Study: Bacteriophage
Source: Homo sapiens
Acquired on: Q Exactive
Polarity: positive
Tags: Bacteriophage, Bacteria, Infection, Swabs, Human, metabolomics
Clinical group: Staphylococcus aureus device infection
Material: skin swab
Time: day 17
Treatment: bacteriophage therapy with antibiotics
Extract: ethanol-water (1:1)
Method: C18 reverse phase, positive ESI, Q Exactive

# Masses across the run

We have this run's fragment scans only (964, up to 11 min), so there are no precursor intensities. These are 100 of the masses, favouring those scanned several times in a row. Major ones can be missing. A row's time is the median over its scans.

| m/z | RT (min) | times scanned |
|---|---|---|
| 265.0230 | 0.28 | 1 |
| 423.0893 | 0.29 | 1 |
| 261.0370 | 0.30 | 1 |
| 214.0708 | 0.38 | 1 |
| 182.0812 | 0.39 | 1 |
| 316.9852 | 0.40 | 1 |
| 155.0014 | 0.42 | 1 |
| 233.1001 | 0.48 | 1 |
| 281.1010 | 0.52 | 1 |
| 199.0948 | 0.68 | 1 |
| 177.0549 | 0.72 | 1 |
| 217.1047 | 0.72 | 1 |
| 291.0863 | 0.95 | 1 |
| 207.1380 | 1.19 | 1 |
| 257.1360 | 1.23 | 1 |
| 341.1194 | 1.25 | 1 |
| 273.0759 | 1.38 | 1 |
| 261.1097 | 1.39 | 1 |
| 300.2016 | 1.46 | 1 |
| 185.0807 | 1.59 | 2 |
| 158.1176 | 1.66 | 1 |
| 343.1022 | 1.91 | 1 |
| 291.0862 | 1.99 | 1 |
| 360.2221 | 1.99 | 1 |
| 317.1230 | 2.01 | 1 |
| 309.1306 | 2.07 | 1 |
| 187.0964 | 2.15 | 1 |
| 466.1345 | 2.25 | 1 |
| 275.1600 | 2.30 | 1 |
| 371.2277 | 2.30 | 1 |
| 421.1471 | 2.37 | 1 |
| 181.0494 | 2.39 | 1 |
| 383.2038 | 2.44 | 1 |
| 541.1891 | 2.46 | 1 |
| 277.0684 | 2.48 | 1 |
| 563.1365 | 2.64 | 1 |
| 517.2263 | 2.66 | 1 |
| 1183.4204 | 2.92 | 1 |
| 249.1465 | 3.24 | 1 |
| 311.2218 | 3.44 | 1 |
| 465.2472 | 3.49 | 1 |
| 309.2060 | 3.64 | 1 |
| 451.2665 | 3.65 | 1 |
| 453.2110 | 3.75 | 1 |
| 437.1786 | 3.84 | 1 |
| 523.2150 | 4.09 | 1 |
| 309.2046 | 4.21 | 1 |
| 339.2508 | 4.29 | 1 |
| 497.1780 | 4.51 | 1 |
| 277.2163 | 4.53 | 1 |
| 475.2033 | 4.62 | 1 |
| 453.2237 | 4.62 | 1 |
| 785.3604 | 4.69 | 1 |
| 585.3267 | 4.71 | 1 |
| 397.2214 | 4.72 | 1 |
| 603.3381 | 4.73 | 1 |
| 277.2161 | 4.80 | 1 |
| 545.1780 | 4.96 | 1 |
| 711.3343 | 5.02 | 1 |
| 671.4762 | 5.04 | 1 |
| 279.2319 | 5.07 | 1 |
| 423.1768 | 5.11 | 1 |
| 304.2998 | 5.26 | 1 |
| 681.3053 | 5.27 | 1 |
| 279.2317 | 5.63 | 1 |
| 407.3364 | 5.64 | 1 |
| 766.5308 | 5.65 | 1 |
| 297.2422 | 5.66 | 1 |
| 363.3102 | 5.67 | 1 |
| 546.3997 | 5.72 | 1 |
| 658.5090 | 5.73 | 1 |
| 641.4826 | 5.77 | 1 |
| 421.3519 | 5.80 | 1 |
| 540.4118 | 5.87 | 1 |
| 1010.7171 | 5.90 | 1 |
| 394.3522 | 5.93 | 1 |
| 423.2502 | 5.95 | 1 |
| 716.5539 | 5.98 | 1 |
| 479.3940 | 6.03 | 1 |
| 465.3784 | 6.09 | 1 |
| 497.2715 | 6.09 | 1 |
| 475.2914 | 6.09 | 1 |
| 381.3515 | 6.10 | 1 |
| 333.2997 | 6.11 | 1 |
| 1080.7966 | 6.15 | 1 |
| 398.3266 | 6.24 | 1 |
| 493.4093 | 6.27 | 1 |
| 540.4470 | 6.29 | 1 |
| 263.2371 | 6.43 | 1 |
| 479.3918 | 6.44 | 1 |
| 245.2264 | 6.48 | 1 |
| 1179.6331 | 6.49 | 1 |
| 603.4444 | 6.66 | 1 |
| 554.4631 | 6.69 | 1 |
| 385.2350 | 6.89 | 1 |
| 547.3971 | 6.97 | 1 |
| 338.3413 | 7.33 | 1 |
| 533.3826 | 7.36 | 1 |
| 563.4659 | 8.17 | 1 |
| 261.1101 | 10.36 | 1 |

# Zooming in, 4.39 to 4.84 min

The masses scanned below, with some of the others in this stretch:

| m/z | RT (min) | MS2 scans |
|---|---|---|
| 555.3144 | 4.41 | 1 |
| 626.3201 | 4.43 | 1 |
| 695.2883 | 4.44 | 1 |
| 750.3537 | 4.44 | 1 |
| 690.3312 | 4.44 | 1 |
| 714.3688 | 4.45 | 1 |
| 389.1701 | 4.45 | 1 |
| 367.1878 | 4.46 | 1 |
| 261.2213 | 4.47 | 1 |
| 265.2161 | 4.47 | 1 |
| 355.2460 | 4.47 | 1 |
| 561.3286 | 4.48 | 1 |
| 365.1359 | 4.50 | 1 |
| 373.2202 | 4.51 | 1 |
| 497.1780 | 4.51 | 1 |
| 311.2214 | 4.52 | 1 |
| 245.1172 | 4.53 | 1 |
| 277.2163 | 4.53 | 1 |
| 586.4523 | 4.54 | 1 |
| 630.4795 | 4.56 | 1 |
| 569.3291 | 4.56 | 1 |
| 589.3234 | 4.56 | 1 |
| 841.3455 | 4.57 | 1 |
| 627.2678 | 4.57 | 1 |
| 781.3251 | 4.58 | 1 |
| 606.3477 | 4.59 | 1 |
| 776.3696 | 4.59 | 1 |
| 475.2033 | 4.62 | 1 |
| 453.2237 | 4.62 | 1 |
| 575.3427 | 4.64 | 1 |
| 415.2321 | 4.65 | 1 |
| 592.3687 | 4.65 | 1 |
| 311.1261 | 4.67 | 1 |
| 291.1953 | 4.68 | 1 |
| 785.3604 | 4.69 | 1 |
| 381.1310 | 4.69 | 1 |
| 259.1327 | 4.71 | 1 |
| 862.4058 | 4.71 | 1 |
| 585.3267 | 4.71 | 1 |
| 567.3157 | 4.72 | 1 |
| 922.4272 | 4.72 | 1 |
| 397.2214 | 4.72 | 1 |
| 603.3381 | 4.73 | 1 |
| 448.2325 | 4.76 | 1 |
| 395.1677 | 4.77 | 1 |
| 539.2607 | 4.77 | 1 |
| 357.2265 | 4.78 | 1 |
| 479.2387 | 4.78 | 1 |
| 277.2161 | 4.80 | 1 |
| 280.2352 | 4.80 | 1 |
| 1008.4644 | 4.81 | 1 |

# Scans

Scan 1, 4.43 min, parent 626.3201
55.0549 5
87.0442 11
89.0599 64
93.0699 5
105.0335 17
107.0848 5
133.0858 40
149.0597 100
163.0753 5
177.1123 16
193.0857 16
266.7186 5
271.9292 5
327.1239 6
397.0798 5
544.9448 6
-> Low-mass fragments fit 133.0858 C6H13O3+, 93.0699 C7H9+, 89.0599 C4H9O2+, 87.0442 C4H7O2+. Commonly read as 133.0858 (polyethylene glycol unit), 89.0599 (polyethylene glycol unit), though other structures fit. No formula scored well. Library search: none.

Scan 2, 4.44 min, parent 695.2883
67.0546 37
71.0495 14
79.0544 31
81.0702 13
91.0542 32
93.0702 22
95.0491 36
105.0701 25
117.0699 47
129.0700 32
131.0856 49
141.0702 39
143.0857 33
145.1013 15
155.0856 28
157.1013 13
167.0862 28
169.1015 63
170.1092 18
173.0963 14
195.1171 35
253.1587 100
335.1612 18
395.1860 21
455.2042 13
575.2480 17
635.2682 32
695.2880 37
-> Mass differences fit C2H4O2 to 635.2682. Ion C32H48NaO15+, likely [M+Na]+ of C32H48O15; structure open. This ion alone may not settle the call. (p = 0.76)

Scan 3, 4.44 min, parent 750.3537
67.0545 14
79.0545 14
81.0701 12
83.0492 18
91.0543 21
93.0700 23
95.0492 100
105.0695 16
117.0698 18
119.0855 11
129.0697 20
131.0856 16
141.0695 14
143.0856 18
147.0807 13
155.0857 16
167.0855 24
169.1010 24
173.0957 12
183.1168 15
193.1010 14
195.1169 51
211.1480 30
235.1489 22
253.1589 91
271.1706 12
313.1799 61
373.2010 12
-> Ion C34H56NO17+, likely [M+NH4]+ of C34H52O17; structure open. (p = 0.75)

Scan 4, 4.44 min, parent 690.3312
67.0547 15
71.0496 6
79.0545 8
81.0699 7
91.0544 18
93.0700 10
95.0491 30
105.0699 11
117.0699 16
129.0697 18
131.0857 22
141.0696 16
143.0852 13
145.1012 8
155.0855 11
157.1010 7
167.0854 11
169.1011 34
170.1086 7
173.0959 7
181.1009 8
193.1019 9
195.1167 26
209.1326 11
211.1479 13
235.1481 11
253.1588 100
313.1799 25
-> Comes out with scan 2, and together they fit one molecule, C32H48O15, as [M+Na]+ there and [M+NH4]+ here. So this ion is probably C32H52NO15+.

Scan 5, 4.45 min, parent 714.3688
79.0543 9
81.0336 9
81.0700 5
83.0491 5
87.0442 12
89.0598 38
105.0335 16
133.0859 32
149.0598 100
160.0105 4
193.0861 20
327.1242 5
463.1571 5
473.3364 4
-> Low-mass fragments fit 133.0859 C6H13O3+, 89.0598 C4H9O2+, 87.0442 C4H7O2+, 81.0336 C5H5O+, 79.0543 C6H7+. Commonly read as 133.0859 (polyethylene glycol unit), 89.0598 (polyethylene glycol unit), though other structures fit. No formula scored well. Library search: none.

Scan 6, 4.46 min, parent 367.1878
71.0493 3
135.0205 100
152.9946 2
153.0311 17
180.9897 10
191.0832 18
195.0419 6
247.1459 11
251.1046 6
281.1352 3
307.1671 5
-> Ion C16H32O7P+, likely [M+H]+ of C16H31O7P; structure open. (p = 0.85) Class: Organic phosphonic acids and derivatives. A better scan would help confirm this.

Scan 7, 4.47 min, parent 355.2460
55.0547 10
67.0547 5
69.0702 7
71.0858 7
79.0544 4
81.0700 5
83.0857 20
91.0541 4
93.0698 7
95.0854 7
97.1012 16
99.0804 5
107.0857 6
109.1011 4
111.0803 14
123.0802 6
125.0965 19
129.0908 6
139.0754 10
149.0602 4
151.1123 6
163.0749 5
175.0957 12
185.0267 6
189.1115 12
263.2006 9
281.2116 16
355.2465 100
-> Tentative composition C18H36NaO5+. This ion alone may not settle the call. (p = 0.75)

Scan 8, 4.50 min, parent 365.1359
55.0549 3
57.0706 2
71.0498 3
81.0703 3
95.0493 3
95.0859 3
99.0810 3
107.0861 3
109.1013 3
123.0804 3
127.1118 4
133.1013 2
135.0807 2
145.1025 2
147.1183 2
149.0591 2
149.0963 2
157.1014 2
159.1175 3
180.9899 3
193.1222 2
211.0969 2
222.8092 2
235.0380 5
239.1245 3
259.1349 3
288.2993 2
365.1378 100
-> Tentative composition C20H22NaO5+. (p = 0.61).
Possible structures for C20H22O5 [M+Na]+ (probability): COC1=C(C)C(O)=C(C(=O)C=Cc2ccccc2OC)C(=O)C1(C)C, p=14% | none of these, p=86%

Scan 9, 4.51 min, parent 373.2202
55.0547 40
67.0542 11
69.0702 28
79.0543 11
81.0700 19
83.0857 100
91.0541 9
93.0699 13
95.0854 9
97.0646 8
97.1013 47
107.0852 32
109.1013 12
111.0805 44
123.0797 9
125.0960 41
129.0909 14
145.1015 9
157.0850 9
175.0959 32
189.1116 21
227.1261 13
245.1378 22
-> Fragments: 175.0959 C8H15O4+, 125.0960 C8H13O+, 111.0805 C7H11O+, 97.1013 C7H13+, 83.0857 C6H11+, 55.0547 C4H7+. Tentative composition C19H33O7+. (p = 0.88)

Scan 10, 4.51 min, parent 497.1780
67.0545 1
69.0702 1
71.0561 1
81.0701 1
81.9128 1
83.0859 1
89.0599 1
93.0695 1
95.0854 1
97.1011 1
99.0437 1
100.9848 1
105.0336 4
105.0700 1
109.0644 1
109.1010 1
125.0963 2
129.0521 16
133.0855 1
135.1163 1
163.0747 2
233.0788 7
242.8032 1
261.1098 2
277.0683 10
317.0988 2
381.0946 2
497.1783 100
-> Ion C25H30NaO9+, likely [M+Na]+ of C25H30O9; structure open. (p = 0.74)

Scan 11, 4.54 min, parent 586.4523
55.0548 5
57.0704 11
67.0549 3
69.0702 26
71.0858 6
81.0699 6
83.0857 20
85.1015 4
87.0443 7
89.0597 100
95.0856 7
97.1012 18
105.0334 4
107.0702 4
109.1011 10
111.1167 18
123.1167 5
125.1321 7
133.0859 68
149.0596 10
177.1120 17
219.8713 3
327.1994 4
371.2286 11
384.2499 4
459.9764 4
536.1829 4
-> Ion C29H64NO10+, likely [M+NH4]+ of C29H60O10; structure open. (p = 0.99).
Possible structures for C29H60O10 [M+NH4]+ (probability): CCCCCCCCCCCC(O)COCCOCCOCCOCCOCCOCCOCCOCCO (in silico), p=11% | CCCCCCCCCCCOCCOCCOCCOCCOCCOCCOCCOCCOCCO, p=5% | none of these, p=84%

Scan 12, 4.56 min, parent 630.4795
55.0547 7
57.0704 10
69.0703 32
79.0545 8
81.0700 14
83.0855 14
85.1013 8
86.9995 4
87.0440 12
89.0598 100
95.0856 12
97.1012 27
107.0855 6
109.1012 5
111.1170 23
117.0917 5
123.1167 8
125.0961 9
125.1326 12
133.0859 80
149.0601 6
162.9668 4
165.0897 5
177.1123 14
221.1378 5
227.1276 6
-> Fragment formulas: 133.0859 C6H13O3+, 97.1012 C7H13+, 89.0598 C4H9O2+, 69.0703 C5H9+. Ion C31H68NO11+, likely [M+NH4]+ of C31H64O11; structure open. (p = 0.95).
Possible structures for C31H64O11 [M+NH4]+ (probability): CCCCCCCCCCCC(O)COCCOCCOCCOCCOCCOCCOCCOCCOCCO (in silico), p=7% | CCCCCCCCCCCOCCOCCOCCOCCOCCOCCOCCOCCOCCOCCO, p=3% | none of these, p=90%

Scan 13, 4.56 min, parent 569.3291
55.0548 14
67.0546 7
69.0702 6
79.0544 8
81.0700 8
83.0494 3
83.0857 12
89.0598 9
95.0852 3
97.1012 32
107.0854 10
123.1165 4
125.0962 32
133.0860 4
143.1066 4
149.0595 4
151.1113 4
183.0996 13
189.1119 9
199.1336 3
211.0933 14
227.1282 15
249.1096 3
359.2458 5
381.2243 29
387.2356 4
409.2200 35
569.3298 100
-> Tentative composition C28H50NaO10+.

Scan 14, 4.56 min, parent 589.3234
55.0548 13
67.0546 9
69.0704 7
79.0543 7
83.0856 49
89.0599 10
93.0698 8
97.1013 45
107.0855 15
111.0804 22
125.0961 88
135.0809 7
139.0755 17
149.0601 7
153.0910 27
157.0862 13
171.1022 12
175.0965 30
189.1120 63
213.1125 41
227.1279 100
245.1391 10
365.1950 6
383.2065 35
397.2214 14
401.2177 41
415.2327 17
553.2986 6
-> Tentative composition C29H49O12+.

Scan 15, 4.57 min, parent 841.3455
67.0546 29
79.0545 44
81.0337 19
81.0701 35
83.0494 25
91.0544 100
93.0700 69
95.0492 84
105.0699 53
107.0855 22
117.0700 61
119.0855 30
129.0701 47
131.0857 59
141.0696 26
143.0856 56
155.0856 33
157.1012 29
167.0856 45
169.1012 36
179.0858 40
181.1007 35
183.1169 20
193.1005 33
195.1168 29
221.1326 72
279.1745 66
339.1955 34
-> Low-mass fragments fit 131.0857 C10H11+, 117.0700 C9H9+, 95.0492 C6H7O+, 93.0700 C7H9+, 91.0544 C7H7+. Commonly read as 91.0544 (benzyl or tropylium), though other structures fit. No formula scored well. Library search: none.

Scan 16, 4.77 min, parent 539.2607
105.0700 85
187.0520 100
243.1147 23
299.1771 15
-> Low-mass fragments fit 105.0700 C8H9+. Formula candidates: C24H44O11P+ 0.26; C29H40NaO8+ 0.12. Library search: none.

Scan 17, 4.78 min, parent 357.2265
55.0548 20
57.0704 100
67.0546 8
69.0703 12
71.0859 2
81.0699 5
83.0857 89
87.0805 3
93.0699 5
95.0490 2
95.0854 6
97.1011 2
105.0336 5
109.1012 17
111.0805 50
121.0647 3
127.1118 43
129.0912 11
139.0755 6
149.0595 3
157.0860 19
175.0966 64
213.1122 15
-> Tentative composition C19H33O6+. (p = 0.69)

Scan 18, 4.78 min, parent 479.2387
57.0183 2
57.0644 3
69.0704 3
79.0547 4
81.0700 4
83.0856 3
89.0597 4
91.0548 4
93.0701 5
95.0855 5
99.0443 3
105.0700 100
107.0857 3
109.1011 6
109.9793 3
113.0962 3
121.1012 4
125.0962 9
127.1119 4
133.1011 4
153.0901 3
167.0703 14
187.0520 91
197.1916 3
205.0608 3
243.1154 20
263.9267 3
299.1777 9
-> Low-mass fragments fit 167.0703 C9H11O3+, 125.0962 C8H13O+, 109.1011 C8H13+, 105.0700 C8H9+, 93.0701 C7H9+. No formula scored well. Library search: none.

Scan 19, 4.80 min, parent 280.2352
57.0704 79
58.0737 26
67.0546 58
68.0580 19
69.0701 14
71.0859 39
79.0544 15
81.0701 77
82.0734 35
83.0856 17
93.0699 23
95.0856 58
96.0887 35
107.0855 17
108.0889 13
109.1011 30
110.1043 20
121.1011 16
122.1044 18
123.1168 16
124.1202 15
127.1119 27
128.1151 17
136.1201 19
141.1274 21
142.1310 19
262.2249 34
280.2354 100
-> Mass differences fit H2O to 262.2249. Ion formula C18H31O2+; adduct and structure open. (p = 0.98) Class: Fatty Acyls. What was isolated is the M+1 isotope of that ion.

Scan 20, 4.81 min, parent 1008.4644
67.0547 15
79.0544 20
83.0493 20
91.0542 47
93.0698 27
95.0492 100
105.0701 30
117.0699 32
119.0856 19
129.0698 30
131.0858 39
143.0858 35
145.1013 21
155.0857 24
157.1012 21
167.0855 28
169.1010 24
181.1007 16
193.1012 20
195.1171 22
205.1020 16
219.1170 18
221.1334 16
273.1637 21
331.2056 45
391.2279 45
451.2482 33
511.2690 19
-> Low-mass fragments fit 143.0858 C11H11+, 131.0858 C10H11+, 117.0699 C9H9+, 95.0492 C6H7O+, 91.0542 C7H7+. Commonly read as 91.0542 (benzyl or tropylium), though other structures fit. No formula scored well. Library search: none.

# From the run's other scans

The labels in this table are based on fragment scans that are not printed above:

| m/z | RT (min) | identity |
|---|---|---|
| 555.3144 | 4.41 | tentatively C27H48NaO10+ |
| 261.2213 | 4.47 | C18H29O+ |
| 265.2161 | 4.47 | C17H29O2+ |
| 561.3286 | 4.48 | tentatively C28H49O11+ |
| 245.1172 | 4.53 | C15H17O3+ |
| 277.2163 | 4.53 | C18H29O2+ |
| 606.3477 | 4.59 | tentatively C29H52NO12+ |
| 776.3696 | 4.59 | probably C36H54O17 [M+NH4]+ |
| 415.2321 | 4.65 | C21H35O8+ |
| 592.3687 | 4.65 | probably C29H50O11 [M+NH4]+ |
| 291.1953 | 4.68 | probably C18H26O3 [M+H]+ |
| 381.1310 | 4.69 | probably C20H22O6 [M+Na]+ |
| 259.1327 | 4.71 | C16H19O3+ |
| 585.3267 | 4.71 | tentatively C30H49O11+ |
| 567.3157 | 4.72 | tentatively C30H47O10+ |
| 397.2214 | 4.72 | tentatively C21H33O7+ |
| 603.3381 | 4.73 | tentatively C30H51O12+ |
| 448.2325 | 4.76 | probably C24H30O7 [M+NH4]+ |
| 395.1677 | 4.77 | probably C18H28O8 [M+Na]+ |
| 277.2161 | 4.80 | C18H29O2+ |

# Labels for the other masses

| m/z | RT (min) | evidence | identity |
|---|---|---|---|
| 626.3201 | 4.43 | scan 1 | no label |
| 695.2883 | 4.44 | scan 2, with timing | probably [M+Na]+ of the molecule that gives 690.3312 (C32H48O15) |
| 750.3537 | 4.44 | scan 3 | probably C34H52O17 [M+NH4]+ |
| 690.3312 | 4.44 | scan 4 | probably C32H48O15 [M+NH4]+ |
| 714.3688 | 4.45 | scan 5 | no label |
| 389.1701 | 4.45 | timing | probably [M+Na]+ of the molecule that gives 367.1878 (C16H31O7P) |
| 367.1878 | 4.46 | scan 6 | probably C16H31O7P [M+H]+ |
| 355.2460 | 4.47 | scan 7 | tentatively C18H36NaO5+ |
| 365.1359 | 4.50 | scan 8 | tentatively C20H22NaO5+ |
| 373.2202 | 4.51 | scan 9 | tentatively C19H33O7+ |
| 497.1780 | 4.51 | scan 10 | probably C25H30O9 [M+Na]+ |
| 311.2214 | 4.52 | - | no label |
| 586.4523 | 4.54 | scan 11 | probably C29H60O10 [M+NH4]+ |
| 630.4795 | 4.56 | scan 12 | probably C31H64O11 [M+NH4]+ |
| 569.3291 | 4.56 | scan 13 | tentatively C28H50NaO10+ |
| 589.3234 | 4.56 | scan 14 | tentatively C29H49O12+ |
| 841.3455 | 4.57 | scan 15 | no label |
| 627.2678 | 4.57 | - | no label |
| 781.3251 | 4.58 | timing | probably [M+Na]+ of the molecule that gives 776.3696 (C36H54O17) |
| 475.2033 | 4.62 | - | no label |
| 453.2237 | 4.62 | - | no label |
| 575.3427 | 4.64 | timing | probably [M+H]+ of the molecule that gives 592.3687 (C29H50O11) |
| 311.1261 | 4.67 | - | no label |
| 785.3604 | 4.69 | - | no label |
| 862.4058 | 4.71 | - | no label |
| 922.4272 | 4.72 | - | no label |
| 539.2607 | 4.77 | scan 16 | no label |
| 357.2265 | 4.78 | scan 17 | tentatively C19H33O6+ |
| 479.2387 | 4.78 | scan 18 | no label |
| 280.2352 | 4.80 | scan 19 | perhaps an isotope peak of C18H31O2+ |
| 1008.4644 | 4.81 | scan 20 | no label |

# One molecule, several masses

- At 4.44 min, 2 masses probably come from one molecule, C32H48O15: 690.3312 [M+NH4]+ and 695.2883 [M+Na]+.
- At 4.46 min, 2 masses probably come from one molecule, C16H31O7P: 367.1878 [M+H]+ and 389.1701 [M+Na]+.
- At 4.59 min, 2 masses probably come from one molecule, C36H54O17: 776.3696 [M+NH4]+ and 781.3251 [M+Na]+.
- At 4.65 min, 2 masses probably come from one molecule, C29H50O11: 592.3687 [M+NH4]+ and 575.3427 [M+H]+.